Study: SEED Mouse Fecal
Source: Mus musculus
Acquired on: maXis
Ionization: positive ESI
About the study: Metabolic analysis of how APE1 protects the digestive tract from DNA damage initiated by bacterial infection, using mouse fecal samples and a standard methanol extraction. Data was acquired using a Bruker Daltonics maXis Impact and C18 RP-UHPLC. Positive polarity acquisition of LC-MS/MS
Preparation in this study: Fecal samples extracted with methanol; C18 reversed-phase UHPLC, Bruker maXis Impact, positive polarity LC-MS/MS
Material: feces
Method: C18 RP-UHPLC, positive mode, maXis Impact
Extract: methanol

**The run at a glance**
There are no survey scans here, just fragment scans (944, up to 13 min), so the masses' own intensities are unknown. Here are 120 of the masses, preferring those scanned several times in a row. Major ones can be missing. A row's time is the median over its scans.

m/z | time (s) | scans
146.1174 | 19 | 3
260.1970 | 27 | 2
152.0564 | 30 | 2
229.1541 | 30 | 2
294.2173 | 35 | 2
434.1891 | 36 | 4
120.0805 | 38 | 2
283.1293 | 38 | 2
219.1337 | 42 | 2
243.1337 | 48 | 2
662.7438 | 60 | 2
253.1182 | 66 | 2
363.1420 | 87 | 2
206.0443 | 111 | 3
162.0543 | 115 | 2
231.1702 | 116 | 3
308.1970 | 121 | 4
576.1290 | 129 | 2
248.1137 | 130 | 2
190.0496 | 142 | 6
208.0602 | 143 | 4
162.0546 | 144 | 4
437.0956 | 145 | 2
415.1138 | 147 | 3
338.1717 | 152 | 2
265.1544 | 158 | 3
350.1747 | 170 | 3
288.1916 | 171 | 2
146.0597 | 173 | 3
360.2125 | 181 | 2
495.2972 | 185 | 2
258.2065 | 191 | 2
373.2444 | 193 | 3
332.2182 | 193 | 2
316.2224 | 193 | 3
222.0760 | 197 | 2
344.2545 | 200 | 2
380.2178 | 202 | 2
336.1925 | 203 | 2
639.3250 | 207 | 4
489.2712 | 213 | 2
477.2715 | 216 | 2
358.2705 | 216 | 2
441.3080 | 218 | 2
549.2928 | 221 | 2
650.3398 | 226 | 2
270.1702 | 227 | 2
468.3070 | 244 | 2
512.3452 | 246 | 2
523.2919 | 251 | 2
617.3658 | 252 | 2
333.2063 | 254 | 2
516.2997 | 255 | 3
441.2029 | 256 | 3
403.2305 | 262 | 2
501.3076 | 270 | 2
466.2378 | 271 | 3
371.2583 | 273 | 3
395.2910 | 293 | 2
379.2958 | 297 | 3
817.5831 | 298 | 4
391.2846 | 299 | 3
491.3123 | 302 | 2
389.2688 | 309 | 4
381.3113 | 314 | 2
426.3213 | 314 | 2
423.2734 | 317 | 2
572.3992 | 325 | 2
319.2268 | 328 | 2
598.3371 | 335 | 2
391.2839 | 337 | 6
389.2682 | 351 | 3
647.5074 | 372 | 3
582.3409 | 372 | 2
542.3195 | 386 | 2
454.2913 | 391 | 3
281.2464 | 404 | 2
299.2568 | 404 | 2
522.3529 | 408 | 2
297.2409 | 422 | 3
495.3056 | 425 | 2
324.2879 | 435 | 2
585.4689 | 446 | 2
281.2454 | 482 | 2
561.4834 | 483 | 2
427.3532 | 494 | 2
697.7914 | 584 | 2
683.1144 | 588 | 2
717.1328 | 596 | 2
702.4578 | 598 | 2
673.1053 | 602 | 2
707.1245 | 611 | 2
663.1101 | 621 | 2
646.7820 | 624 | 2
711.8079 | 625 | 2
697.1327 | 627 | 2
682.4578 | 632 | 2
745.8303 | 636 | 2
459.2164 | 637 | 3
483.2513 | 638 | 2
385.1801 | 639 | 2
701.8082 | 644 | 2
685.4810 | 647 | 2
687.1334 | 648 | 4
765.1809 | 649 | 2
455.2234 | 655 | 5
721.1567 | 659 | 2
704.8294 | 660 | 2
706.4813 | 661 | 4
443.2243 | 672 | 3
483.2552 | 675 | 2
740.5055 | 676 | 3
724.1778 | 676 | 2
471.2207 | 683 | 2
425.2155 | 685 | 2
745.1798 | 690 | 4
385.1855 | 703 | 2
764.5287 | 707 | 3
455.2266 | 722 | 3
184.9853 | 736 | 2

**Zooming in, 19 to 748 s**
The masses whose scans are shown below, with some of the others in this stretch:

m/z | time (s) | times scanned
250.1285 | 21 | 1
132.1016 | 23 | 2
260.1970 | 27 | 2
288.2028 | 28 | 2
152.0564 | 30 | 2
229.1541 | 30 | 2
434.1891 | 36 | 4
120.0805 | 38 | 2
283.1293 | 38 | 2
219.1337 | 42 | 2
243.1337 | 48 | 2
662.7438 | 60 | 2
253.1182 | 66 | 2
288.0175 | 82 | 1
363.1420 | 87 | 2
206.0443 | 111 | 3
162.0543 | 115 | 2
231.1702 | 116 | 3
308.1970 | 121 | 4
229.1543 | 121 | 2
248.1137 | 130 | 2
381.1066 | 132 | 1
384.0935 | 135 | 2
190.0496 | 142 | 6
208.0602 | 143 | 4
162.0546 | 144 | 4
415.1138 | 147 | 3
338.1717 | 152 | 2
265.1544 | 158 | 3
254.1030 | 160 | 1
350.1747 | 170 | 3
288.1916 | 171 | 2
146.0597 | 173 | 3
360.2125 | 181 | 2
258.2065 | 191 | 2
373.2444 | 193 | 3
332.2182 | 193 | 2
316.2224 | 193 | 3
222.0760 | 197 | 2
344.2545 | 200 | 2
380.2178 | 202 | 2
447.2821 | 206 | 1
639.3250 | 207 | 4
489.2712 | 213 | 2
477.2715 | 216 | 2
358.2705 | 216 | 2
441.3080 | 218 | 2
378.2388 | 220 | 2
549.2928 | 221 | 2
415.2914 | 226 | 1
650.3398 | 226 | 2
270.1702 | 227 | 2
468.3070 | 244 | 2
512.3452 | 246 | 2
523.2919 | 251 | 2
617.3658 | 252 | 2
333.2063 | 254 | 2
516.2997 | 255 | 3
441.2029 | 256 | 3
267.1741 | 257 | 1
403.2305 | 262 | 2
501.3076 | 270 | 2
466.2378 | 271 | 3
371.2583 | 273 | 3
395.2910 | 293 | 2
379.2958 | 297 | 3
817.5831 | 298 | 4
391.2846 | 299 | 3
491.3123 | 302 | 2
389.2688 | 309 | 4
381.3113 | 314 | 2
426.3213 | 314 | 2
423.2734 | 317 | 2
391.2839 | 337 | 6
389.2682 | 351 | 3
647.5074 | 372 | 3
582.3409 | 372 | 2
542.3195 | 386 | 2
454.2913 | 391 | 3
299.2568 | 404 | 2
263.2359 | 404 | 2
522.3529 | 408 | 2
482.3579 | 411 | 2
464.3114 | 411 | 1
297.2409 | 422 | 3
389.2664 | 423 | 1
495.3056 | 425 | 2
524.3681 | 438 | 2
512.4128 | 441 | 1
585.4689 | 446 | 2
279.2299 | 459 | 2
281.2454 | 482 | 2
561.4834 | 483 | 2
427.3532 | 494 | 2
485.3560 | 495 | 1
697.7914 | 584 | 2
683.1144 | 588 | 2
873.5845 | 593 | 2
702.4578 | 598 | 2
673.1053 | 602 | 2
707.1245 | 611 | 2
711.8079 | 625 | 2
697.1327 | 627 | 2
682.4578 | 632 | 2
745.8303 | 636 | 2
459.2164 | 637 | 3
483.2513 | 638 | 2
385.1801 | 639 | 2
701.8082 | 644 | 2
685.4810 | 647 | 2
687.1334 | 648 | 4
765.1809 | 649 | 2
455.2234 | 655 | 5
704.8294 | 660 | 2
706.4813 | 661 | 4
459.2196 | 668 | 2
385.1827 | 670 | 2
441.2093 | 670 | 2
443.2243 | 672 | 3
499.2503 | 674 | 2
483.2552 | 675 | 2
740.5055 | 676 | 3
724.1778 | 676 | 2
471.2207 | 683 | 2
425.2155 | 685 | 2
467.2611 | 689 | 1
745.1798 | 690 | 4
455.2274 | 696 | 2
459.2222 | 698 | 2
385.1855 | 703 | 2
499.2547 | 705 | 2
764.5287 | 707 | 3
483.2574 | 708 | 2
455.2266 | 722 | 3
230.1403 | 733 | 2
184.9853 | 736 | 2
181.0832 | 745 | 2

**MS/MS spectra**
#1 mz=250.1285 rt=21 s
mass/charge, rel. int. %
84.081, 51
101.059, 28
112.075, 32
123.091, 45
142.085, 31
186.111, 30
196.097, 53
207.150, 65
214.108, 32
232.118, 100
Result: Likely formula C10H19NO6 ([M+H]+, ion C10H20NO6+).
Peaks:
- 232.118 C10H18NO5+ (H2O lost)
- 214.108 C10H16NO4+ (2 H2O lost)
- 196.097 C10H14NO3+ (3 H2O lost)
- 186.111 C9H16NO3+ (CH2O2 + H2O lost)
- 142.085 C7H12NO2+
- 112.075 C6H10NO+
- 101.059 C5H9O2+
- 84.081 C5H10N+
Candidates for C10H19NO6 [M+H]+, with the chance of each:
- O=C(O)CCCCNCC(=O)C(O)C(O)CO (in silico) (13%)
- not listed (87%)

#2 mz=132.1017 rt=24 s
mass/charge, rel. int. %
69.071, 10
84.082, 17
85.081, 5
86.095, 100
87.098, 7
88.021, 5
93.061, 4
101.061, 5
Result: Likely formula C6H13NO2 ([M+H]+, ion C6H14NO2+). Class: Carboxylic acids and derivatives.
Peaks:
- 101.061 C5H9O2+ (CH5N lost)
- 86.095 C5H12N+ (CH2O2 lost)
- 84.082 C5H10N+ (CH4O2 lost)
- 69.071 C5H9+ (CH5NO2 lost)
Candidates for C6H13NO2 [M+H]+, with the chance of each:
- 2-(propylamino)propanoic acid, CCCNC(C)C(=O)O (10%)
- Leucine, CC(C)CC(N)C(=O)O (9%)
- not listed (81%)

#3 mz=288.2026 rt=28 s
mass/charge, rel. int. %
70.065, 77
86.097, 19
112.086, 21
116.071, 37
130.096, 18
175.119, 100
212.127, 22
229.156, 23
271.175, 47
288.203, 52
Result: Level 3: C12H25N5O3 | [M+H]+ | 2-(2-amino-5-carbamimidamidopentanamido)-3-methylpentanoic acid or isomer | CCC(C)C(NC(=O)C(N)CCCN=C(N)N)C(=O)O. Class: Carboxylic acids and derivatives.
Peaks:
- 288.203 precursor
- 271.175 C12H23N4O3+ (NH3 lost)
- 175.119 C6H15N4O2+
- 130.096 C5H12N3O+
- 116.071 C5H10NO2+
- 112.086 C5H10N3+
- 86.097 C5H12N+
- 70.065 C4H8N+

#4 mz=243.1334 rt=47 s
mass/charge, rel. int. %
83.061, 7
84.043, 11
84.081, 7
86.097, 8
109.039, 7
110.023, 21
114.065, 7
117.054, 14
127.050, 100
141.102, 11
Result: Likely formula C11H18N2O4 ([M+H]+, ion C11H19N2O4+).
Peaks:
- 141.102 C7H13N2O+
- 127.050 C5H7N2O2+
- 117.054 C5H9O3+
- 110.023 C5H4NO2+
- 109.039 C5H5N2O+
- 86.097 C5H12N+
- 84.081 C5H10N+
- 84.043 C4H6NO+
- 83.061 C4H7N2+

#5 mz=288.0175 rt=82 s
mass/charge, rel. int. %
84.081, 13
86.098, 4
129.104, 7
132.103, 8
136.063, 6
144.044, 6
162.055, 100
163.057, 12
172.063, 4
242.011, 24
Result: Likely formula C10H9NO7S ([M+H]+, ion C10H10NO7S+).
Peaks:
- 242.011 C9H8NO5S+ (CH2O2 lost)
- 162.055 C9H8NO2+
- 144.044 C9H6NO+
Candidates for C10H9NO7S [M+H]+, with the chance of each:
- O=C(O)CC1C(=O)Nc2ccc(OS(=O)(=O)O)cc21 (in silico) (17%)
- not listed (83%)

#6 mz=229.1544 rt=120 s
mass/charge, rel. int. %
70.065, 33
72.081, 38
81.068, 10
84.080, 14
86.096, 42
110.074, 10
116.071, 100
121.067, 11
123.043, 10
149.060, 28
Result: Likely formula C11H20N2O3 ([M+H]+, ion C11H21N2O3+). Class: Carboxylic acids and derivatives.
Peaks:
- 123.043 C7H7O2+
- 116.071 C5H10NO2+
- 86.096 C5H12N+
- 84.080 C5H10N+
- 81.068 C6H9+
- 72.081 C4H10N+
- 70.065 C4H8N+
Candidates for C11H20N2O3 [M+H]+, with the chance of each:
- Leucylproline, CC(C)CC(N)C(=O)N1CCCC1C(=O)O (10%)
- H-Ile-Pro-OH, CCC(C)C(N)C(=O)N1CCCC1C(=O)O (7%)
- not listed (83%)

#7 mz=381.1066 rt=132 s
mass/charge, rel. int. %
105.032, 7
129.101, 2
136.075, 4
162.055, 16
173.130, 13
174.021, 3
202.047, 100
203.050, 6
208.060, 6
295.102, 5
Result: Ion formula C18H18N2NaO6+; adduct and structure open. Class: Benzene and substituted derivatives.
Peaks:
- 208.060 C10H10NO4+
- 202.047 C9H9NNaO3+
- 162.055 C9H8NO2+
- 105.032 C7H5O+

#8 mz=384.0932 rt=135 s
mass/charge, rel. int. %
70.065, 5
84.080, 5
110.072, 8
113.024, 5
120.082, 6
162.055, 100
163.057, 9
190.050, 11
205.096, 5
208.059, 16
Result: Likely formula C16H17NO10 ([M+H]+, ion C16H18NO10+). Class: Organooxygen compounds.
Peaks:
- 208.059 C10H10NO4+
- 190.050 C10H8NO3+
- 162.055 C9H8NO2+
- 120.082 C8H10N+
- 113.024 C5H5O3+
- 84.080 C5H10N+
- 70.065 C4H8N+

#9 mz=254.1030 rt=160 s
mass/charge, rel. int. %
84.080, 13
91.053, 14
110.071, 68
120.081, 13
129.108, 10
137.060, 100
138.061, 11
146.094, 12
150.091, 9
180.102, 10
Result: Likely formula C12H15NO5 ([M+H]+, ion C12H16NO5+). A better scan would help confirm this.
Peaks:
- 180.102 C10H14NO2+ (C2H2O3 lost)
- 150.091 C9H12NO+
- 137.060 C8H9O2+
- 120.081 C8H10N+
- 91.053 C7H7+
- 84.080 C5H10N+

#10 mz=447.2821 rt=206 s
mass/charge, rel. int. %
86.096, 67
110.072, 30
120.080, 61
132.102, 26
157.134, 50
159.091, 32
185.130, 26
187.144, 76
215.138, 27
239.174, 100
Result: Fragments with one fitting formula: 157.134 C8H17N2O+, 86.096 C5H12N+. Possible markers: 86.096 (leucine or isoleucine immonium). Tentative formulas, best first: C25H39N2O5+ 0.12.

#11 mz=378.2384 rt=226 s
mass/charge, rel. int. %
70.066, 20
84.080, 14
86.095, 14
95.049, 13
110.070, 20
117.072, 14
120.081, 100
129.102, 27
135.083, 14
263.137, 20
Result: Ion formula probably C20H32N3O4+.
Peaks:
- 263.137 C14H19N2O3+
- 129.102 C6H13N2O+
- 120.081 C8H10N+
- 110.070 C5H8N3+
- 95.049 C6H7O+
- 86.095 C5H12N+
- 84.080 C5H10N+
- 70.066 C4H8N+

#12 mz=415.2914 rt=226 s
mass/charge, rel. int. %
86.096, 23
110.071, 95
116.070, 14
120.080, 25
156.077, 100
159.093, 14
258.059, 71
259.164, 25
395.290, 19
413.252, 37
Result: Fragments with one fitting formula: 120.080 C8H10N+, 116.070 C5H10NO2+, 86.096 C5H12N+. Possible markers: 120.080 (phenylalanine immonium), 86.096 (leucine or isoleucine immonium).

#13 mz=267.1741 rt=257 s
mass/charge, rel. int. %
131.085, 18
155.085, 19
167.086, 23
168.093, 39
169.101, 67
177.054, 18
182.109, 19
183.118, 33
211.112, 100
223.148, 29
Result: Ion formula probably C19H23O+.
Peaks:
- 223.148 C17H19+ (C2H4O lost)
- 211.112 C15H15O+ (C4H8 lost)
- 169.101 C13H13+ (C6H10O lost)
- 167.086 C13H11+
- 155.085 C12H11+
- 131.085 C10H11+
Candidates for C19H24O2 [M+H-H2O]+, with the chance of each:
- Methyltrienolone, CC1(O)CCC2C3CCC4=CC(=O)CCC4=C3C=CC21C (23%)
- CC(C=CC=C(C)C=CC1=C(C)C(=O)CC1(C)C)=CC=O (5%)
- 3,7,15-trimethylhexadeca-2,4,6,8,10,12,14-heptaenoic acid, CC(C)=CC=CC=CC=CC(C)=CC=CC(C)=CC(=O)O (4%)
- not listed (68%)

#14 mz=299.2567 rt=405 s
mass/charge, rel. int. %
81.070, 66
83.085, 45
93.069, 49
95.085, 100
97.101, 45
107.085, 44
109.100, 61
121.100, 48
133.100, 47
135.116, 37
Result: Tentatively the lipid FA 18:1;O (C18H34O3, [M+H]+).
Peaks:
- 135.116 C10H15+
- 133.100 C10H13+
- 121.100 C9H13+
- 109.100 C8H13+
- 107.085 C8H11+
- 97.101 C7H13+
- 95.085 C7H11+
- 93.069 C7H9+
- 83.085 C6H11+
- 81.070 C6H9+

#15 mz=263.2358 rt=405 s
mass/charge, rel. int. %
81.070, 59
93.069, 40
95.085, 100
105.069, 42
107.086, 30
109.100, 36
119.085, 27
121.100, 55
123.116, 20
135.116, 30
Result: Appears at about the same time as scan 14, and the two masses fit one molecule, C18H34O3, as [M+H]+ there and [M+H-2H2O]+ here. The ion is then C18H31O+.
Peaks:
- 135.116 C10H15+
- 123.116 C9H15+
- 121.100 C9H13+
- 119.085 C9H11+
- 109.100 C8H13+
- 107.086 C8H11+
- 105.069 C8H9+
- 95.085 C7H11+
- 93.069 C7H9+
- 81.070 C6H9+

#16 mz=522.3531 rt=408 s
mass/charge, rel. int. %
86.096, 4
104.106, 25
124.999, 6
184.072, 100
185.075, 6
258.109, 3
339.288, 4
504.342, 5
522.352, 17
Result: LPC 18:1, C26H52NO7P, [M+H]+; lysophosphatidylcholine by its class-specific fragments.
Peaks:
- 522.352 precursor
- 504.342 C26H51NO6P+ (H2O lost)
- 184.072 C5H15NO4P+
- 124.999 C2H6O4P+
- 104.106 C5H14NO+
- 86.096 C5H12N+

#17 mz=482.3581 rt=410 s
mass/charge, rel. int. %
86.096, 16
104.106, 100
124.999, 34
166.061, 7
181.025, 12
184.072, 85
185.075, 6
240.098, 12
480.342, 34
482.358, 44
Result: Tentative: LPC O-16:0 (C24H52NO6P, [M+H]+). The spectrum gives chain length, not branching or attachment site. (ether lysophosphatidylcholine).
Peaks:
- 482.358 precursor
- 184.072 C5H15NO4P+
- 166.061 C5H13NO3P+
- 124.999 C2H6O4P+
- 104.106 C5H14NO+
- 86.096 C5H12N+

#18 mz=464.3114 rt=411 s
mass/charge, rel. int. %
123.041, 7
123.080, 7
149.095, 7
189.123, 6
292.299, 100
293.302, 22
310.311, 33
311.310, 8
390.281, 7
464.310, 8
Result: Likely formula C23H46NO6P ([M+H]+, ion C23H47NO6P+). Class: Glycerophospholipids.
Peaks:
- 464.310 precursor
- 310.311 C20H40NO+
- 292.299 C20H38N+
- 149.095 C10H13O+
- 123.080 C8H11O+
Candidates for C23H46NO6P [M+H]+, with the chance of each:
- CCCCCC=CCC=CCCCCCCCCNCCOP(=O)(O)OCC(O)CO (in silico) (14%)
- not listed (86%)

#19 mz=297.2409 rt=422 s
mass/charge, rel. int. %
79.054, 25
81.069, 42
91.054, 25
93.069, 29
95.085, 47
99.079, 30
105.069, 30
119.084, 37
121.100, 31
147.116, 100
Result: Ion formula C18H33O3+; adduct and structure open.
Peaks:
- 147.116 C11H15+
- 121.100 C9H13+
- 119.084 C9H11+
- 105.069 C8H9+
- 99.079 C6H11O+
- 95.085 C7H11+
- 93.069 C7H9+
- 91.054 C7H7+
- 81.069 C6H9+
- 79.054 C6H7+

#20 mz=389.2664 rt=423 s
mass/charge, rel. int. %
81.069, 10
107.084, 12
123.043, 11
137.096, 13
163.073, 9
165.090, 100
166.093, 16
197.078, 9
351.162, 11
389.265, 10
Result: Ion formula probably C24H37O4+.
Peaks:
- 389.265 precursor
- 165.090 C10H13O2+
- 137.096 C9H13O+
- 123.043 C7H7O2+
- 107.084 C8H11+
- 81.069 C6H9+

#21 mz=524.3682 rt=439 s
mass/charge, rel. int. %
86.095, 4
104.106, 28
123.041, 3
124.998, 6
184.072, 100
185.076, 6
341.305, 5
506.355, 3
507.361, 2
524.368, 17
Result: LPC 18:0, C26H54NO7P, [M+H]+; lysophosphatidylcholine by its class-specific fragments.
Peaks:
- 524.368 precursor
- 341.305 C21H41O3+
- 184.072 C5H15NO4P+
- 124.998 C2H6O4P+
- 104.106 C5H14NO+

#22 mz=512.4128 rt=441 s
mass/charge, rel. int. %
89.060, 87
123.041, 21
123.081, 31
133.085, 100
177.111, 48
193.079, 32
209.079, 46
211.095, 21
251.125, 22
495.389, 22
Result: Ion formula probably C26H58NO8+.
Peaks:
- 495.389 C26H55O8+ (NH3 lost)
- 211.095 C11H15O4+
- 177.111 C8H17O4+
- 133.085 C6H13O3+
- 123.081 C8H11O+
- 89.060 C4H9O2+
Candidates for C26H54O8 [M+NH4]+, with the chance of each:
- Dodecylheptaglycol, CCCCCCCCCCCCOCCOCCOCCOCCOCCOCCOCCO (40%)
- not listed (60%)

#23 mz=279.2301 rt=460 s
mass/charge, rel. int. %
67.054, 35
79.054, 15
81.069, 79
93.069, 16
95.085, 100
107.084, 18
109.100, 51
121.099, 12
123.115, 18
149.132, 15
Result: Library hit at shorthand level: FA 18:3 | C18H30O2 | [M+H]+. Class: fatty acid.
Peaks:
- 149.132 C11H17+
- 123.115 C9H15+
- 121.099 C9H13+
- 109.100 C8H13+
- 107.084 C8H11+
- 95.085 C7H11+
- 93.069 C7H9+
- 81.069 C6H9+
- 79.054 C6H7+
- 67.054 C5H7+

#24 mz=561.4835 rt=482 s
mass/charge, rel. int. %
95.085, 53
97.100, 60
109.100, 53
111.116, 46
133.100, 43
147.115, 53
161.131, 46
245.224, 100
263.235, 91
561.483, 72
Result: Ion formula C36H65O4+; adduct and structure open. Class: Fatty Acyls.
Peaks:
- 561.483 precursor
- 263.235 C18H31O+
- 245.224 C18H29+
- 161.131 C12H17+
- 147.115 C11H15+
- 133.100 C10H13+
- 111.116 C8H15+
- 109.100 C8H13+
- 97.100 C7H13+
- 95.085 C7H11+

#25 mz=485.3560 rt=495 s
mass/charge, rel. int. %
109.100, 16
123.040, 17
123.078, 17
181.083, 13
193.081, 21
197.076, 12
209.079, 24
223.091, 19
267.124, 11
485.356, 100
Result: Not annotated.

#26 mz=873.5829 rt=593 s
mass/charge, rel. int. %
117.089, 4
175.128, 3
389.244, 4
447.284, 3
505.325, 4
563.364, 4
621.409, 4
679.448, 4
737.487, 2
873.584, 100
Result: Unassigned.

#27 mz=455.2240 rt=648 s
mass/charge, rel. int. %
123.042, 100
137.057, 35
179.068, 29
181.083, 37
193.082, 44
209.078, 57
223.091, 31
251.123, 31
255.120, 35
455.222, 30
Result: Likely formula C21H36O9 ([M+Na]+, ion C21H36NaO9+). A better scan would help confirm this.
Peaks:
- 455.222 precursor
- 251.123 C12H20NaO4+
- 209.078 C9H14NaO4+
- 193.082 C9H14NaO3+
- 181.083 C8H14NaO3+
- 137.057 C6H10NaO2+
- 123.042 C5H8NaO2+

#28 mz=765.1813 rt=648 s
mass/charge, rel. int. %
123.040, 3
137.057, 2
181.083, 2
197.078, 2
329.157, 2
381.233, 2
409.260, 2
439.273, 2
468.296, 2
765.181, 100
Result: Ion formula probably C32H38NaO20+. A better scan would help confirm this.

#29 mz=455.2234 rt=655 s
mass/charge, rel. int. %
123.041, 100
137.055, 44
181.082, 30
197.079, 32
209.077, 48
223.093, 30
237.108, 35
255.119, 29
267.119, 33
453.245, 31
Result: Likely formula C21H36O9 ([M+Na]+, ion C21H36NaO9+). A better scan would help confirm this.
Peaks:
- 267.119 C12H20NaO5+
- 237.108 C11H18NaO4+
- 223.093 C10H16NaO4+
- 209.077 C9H14NaO4+
- 181.082 C8H14NaO3+
- 123.041 C5H8NaO2+

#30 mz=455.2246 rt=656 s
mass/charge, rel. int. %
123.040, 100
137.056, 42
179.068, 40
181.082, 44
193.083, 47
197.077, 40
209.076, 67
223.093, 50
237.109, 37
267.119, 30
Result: Likely formula C21H36O9 ([M+Na]+, ion C21H36NaO9+). A better scan would help confirm this.
Peaks:
- 223.093 C10H16NaO4+
- 209.076 C9H14NaO4+
- 197.077 C8H14NaO4+
- 193.083 C9H14NaO3+
- 181.082 C8H14NaO3+
- 137.056 C6H10NaO2+
- 123.040 C5H8NaO2+

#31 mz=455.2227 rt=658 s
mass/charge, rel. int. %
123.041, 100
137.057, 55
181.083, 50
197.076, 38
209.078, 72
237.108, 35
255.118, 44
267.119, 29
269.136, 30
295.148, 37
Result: Likely formula C21H36O9 ([M+Na]+, ion C21H36NaO9+). A better scan would help confirm this.
Peaks:
- 295.148 C14H24NaO5+
- 267.119 C12H20NaO5+
- 255.118 C11H20NaO5+
- 237.108 C11H18NaO4+
- 209.078 C9H14NaO4+
- 197.076 C8H14NaO4+
- 181.083 C8H14NaO3+
- 137.057 C6H10NaO2+
- 123.041 C5H8NaO2+

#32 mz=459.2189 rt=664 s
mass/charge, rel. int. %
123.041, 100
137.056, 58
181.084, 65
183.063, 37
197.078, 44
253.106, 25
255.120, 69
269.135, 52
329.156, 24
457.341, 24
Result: Tentative formulas, best first: C20H36NaO10+ 0.13.

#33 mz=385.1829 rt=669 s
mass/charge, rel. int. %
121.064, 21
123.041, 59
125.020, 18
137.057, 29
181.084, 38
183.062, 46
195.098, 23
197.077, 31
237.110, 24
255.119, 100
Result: Ion formula probably C17H30NaO8+.
Peaks:
- 255.119 C11H20NaO5+
- 237.110 C11H18NaO4+
- 197.077 C8H14NaO4+
- 195.098 C9H16NaO3+
- 183.062 C7H12NaO4+
- 137.057 C6H10NaO2+
- 125.020 C4H6NaO3+
- 123.041 C5H8NaO2+

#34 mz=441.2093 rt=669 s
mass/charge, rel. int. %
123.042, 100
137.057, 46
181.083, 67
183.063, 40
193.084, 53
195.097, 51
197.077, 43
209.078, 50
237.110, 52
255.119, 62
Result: Tentative formulas, best first: C20H34NaO9+ 0.12.

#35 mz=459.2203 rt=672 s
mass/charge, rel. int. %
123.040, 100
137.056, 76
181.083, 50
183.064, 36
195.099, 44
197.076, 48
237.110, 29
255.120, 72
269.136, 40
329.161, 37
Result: Tentative formulas, best first: C20H36NaO10+ 0.12.

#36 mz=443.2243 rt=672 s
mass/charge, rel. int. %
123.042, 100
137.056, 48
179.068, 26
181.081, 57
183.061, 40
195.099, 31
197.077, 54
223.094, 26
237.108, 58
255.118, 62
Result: Ion formula probably C20H36NaO9+. This ion alone may not settle the call.
Peaks:
- 255.118 C11H20NaO5+
- 237.108 C11H18NaO4+
- 197.077 C8H14NaO4+
- 195.099 C9H16NaO3+
- 183.061 C7H12NaO4+
- 181.081 C8H14NaO3+
- 179.068 C8H12NaO3+
- 137.056 C6H10NaO2+
- 123.042 C5H8NaO2+

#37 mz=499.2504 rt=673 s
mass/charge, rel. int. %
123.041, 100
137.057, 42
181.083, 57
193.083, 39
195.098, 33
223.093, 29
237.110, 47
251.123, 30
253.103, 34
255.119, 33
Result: Ion formula probably C23H40NaO10+. A better scan would help confirm this.
Peaks:
- 255.119 C11H20NaO5+
- 253.103 C11H18NaO5+
- 251.123 C12H20NaO4+
- 223.093 C10H16NaO4+
- 195.098 C9H16NaO3+
- 193.083 C9H14NaO3+
- 181.083 C8H14NaO3+
- 137.057 C6H10NaO2+
- 123.041 C5H8NaO2+

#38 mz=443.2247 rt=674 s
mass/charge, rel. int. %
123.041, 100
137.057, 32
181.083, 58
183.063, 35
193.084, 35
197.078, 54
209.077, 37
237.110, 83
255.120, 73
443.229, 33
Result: Ion formula probably C20H36NaO9+. This ion alone may not settle the call.
Peaks:
- 209.077 C9H14NaO4+
- 197.078 C8H14NaO4+
- 183.063 C7H12NaO4+
- 181.083 C8H14NaO3+
- 137.057 C6H10NaO2+
- 123.041 C5H8NaO2+

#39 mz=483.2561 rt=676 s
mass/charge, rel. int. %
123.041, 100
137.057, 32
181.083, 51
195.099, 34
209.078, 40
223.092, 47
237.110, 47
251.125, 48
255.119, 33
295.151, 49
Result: Tentative formulas, best first: C23H40NaO9+ 0.11.

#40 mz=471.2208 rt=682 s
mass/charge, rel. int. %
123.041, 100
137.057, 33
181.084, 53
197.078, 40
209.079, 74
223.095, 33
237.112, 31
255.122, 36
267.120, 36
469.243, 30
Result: Not annotated.

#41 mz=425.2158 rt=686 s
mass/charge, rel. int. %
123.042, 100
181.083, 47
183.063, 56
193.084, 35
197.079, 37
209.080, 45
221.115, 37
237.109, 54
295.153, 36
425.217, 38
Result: Ion formula probably C20H34NaO8+. A better scan would help confirm this.
Peaks:
- 425.217 precursor
- 237.109 C11H18NaO4+
- 183.063 C7H12NaO4+
- 181.083 C8H14NaO3+
- 123.042 C5H8NaO2+

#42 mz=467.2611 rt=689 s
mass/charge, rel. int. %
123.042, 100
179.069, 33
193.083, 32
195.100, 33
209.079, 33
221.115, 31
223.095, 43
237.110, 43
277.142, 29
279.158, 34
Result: No confident match or formula.

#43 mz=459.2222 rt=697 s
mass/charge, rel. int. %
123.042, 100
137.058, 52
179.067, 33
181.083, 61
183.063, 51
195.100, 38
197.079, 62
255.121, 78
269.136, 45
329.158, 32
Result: Ion formula probably C20H36NaO10+. This ion alone may not settle the call.
Peaks:
- 181.083 C8H14NaO3+
- 179.067 C8H12NaO3+
- 137.058 C6H10NaO2+

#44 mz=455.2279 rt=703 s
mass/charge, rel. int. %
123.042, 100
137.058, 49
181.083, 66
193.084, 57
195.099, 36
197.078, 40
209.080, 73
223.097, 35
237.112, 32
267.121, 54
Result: Ion formula probably C21H36NaO9+. A better scan would help confirm this.
Peaks:
- 237.112 C13H17O4+
- 223.097 C12H15O4+
- 197.078 C8H14NaO4+
- 181.083 C8H14NaO3+

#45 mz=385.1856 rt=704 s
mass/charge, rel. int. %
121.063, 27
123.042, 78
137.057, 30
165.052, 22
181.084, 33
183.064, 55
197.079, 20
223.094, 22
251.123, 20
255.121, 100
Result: Probably not a sample metabolite as such: calcium adduct ion, CaC17H33N2O3S+.

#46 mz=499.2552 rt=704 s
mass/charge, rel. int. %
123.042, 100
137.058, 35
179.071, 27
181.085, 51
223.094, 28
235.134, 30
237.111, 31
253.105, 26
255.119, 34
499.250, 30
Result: Ion formula probably C23H40NaO10+. A better scan would help confirm this.
Peaks:
- 499.250 precursor
- 255.119 C11H20NaO5+
- 235.134 C14H19O3+
- 181.085 C10H13O3+
- 179.071 C10H11O3+
- 123.042 C5H8NaO2+

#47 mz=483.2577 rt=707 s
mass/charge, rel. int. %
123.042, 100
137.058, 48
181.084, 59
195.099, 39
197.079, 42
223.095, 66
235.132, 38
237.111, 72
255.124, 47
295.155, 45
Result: Ion formula probably C23H40NaO9+. A better scan would help confirm this.
Peaks:
- 295.155 C16H23O5+
- 255.124 C13H19O5+

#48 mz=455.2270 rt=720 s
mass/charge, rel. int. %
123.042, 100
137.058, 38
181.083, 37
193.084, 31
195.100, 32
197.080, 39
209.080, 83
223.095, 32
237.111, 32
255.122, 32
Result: Likely formula C21H36O9 ([M+Na]+, ion C21H36NaO9+). A better scan would help confirm this.
Peaks:
- 255.122 C13H19O5+
- 209.080 C11H13O4+
- 181.083 C8H14NaO3+
- 123.042 C5H8NaO2+

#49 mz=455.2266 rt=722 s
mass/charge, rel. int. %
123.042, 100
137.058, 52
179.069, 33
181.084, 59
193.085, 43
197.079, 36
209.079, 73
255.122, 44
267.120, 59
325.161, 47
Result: Ion formula probably C21H36NaO9+. A better scan would help confirm this.
Peaks:
- 193.085 C11H13O3+
- 179.069 C10H11O3+

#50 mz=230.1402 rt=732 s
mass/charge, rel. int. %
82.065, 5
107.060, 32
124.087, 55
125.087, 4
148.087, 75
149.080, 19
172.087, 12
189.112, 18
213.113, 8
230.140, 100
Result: Ion formula C12H16N5+; adduct and structure open. Class: Diazines.
Peaks:
- 230.140 precursor
- 213.113 C12H13N4+ (NH3 lost)
- 189.112 C10H13N4+ (C2H3N lost)
- 172.087 C10H10N3+ (C2H6N2 lost)
- 149.080 C7H9N4+ (C5H7N lost)
- 148.087 C8H10N3+ (C4H6N2 lost)
- 124.087 C6H10N3+
- 107.060 C6H7N2+
- 82.065 C5H8N+

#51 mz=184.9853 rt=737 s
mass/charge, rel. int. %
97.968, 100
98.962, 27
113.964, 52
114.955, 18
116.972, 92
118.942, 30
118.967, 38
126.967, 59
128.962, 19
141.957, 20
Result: Likely inorganic or metal-containing ion.

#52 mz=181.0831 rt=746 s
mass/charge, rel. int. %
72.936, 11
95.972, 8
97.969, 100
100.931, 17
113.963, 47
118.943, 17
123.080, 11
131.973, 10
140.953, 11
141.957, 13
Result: Likely inorganic or metal-containing ion.

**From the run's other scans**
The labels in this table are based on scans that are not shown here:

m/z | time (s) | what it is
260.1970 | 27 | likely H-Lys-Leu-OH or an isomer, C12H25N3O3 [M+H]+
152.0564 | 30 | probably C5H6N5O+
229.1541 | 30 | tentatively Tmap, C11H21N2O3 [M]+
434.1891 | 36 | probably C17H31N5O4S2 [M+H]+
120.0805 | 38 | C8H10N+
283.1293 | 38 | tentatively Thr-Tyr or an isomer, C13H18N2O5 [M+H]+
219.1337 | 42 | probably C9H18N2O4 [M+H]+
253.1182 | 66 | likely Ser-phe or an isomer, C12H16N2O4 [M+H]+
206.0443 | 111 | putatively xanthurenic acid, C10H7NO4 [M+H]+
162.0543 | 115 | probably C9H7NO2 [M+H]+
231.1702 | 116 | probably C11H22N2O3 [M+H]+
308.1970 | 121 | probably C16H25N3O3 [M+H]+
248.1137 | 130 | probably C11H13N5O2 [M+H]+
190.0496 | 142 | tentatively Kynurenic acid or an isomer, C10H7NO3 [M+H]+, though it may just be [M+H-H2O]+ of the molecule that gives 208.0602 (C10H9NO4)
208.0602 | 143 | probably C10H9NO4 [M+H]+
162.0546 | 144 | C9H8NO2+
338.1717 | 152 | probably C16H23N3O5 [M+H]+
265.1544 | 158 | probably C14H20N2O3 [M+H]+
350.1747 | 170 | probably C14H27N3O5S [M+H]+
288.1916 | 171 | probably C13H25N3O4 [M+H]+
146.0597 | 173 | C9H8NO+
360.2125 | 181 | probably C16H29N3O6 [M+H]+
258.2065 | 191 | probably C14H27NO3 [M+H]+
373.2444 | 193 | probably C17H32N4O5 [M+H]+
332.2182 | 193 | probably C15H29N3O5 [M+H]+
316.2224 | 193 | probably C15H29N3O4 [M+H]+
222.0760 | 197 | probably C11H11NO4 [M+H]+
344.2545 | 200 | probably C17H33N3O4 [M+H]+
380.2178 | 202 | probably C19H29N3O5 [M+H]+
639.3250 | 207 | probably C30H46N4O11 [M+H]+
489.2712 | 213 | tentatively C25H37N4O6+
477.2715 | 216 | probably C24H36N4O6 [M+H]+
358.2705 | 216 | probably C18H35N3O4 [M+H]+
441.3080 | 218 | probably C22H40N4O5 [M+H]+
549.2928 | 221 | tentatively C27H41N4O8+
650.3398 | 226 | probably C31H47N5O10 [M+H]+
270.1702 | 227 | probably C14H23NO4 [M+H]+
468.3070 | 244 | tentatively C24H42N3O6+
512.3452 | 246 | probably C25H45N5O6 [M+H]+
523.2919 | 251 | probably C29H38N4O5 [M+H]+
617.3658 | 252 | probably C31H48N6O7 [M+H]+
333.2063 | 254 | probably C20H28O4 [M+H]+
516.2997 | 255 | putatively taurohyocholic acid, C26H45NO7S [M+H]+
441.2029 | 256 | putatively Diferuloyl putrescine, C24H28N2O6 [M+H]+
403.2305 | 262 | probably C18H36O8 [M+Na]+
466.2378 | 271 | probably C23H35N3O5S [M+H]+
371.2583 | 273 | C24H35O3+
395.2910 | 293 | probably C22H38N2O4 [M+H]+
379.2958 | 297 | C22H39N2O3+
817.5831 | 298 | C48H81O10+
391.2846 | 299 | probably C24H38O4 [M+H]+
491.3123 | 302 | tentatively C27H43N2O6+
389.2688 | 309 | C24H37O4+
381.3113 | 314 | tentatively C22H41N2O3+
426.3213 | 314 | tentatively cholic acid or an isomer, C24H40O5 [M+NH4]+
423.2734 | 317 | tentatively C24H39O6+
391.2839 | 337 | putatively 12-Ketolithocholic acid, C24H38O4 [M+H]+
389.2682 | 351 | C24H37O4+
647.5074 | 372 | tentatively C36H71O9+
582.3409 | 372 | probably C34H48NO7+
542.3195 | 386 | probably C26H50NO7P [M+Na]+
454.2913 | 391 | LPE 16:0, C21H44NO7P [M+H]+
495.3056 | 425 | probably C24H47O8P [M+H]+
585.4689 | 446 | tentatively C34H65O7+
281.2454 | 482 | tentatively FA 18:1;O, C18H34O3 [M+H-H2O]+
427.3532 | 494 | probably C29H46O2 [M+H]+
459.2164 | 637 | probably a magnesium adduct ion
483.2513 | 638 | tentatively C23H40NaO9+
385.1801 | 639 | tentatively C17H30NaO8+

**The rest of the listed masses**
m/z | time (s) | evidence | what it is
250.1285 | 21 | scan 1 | probably C10H19NO6 [M+H]+
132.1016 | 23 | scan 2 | probably C6H13NO2 [M+H]+
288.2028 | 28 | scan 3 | tentatively 2-(2-amino-5-carbamimidamidopentanamido)-3-methylpentanoic acid or an isomer, C12H25N5O3 [M+H]+
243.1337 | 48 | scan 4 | probably C11H18N2O4 [M+H]+
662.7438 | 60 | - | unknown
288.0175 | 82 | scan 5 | probably C10H9NO7S [M+H]+
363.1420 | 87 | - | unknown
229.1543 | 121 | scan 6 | probably C11H20N2O3 [M+H]+
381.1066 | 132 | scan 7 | C18H18N2NaO6+
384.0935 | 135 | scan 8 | probably C16H17NO10 [M+H]+
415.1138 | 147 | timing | probably [2M+H]+ of the molecule that gives 208.0602 (C10H9NO4)
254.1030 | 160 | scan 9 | probably C12H15NO5 [M+H]+
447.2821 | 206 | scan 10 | unknown
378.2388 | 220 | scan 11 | tentatively C20H32N3O4+
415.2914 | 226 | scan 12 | unknown
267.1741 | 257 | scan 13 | tentatively C19H23O+
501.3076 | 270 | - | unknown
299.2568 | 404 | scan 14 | tentatively FA 18:1;O, C18H34O3 [M+H]+
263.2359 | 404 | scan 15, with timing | probably [M+H-2H2O]+ of the molecule that gives 299.2568 (tentatively FA 18:1;O)
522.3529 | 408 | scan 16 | LPC 18:1, C26H52NO7P [M+H]+
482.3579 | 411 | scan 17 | tentatively LPC O-16:0 or an isomer, C24H52NO6P [M+H]+
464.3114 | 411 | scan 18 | probably C23H46NO6P [M+H]+
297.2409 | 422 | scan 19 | C18H33O3+
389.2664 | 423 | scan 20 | tentatively C24H37O4+
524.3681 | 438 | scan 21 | LPC 18:0, C26H54NO7P [M+H]+
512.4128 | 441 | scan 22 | tentatively C26H58NO8+
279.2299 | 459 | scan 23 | putatively FA 18:3, C18H30O2 [M+H]+
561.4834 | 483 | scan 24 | C36H65O4+
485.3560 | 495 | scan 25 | unknown
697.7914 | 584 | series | probably an ethoxylated polymer, one of a series with steps of C2H4O
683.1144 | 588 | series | probably an ethoxylated polymer, one of a series with steps of C2H4O
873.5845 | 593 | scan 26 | unknown
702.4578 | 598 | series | probably an ethoxylated polymer, one of a series with steps of C2H4O
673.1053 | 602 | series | probably an ethoxylated polymer, one of a series with steps of C2H4O
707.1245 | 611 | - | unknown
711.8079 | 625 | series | probably an ethoxylated polymer, one of a series with steps of C2H4O
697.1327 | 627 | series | probably an ethoxylated polymer, one of a series with steps of C2H4O
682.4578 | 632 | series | probably an ethoxylated polymer, one of a series with steps of C2H4O
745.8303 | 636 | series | probably an ethoxylated polymer, one of a series with steps of C2H4O
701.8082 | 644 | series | probably an ethoxylated polymer, one of a series with steps of C2H4O
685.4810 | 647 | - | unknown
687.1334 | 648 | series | probably an ethoxylated polymer, one of a series with steps of C2H4O
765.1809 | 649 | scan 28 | tentatively C32H38NaO20+, in a PEG-type series, so probably a contaminant
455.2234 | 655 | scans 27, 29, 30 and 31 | probably C21H36O9 [M+Na]+
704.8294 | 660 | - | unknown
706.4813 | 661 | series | probably an ethoxylated polymer, one of a series with steps of C2H4O
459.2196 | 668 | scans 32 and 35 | unknown
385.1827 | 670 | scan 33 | tentatively C17H30NaO8+
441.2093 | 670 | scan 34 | unknown
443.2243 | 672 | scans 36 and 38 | tentatively C20H36NaO9+
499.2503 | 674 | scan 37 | tentatively C23H40NaO10+
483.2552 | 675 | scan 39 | unknown
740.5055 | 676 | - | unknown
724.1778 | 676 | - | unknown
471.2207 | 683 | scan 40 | unknown
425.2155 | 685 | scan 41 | tentatively C20H34NaO8+
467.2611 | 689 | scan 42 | unknown
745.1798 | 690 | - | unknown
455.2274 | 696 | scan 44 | tentatively C21H36NaO9+
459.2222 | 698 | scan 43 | tentatively C20H36NaO10+
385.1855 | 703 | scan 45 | probably a calcium adduct ion
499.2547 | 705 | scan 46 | tentatively C23H40NaO10+
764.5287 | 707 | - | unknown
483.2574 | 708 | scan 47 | tentatively C23H40NaO9+
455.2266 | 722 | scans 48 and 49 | probably C21H36O9 [M+Na]+
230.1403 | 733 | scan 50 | C12H16N5+
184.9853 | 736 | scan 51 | probably an inorganic or metal-containing ion
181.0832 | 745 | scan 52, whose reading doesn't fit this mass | unknown

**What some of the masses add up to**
- At 143 s, 2 masses probably come from one molecule, C10H9NO4: 208.0602 [M+H]+ and 415.1138 [2M+H]+.
- At 404 s, 2 masses probably come from one molecule, tentatively FA 18:1;O (C18H34O3): 299.2568 [M+H]+ and 263.2359 [M+H-2H2O]+.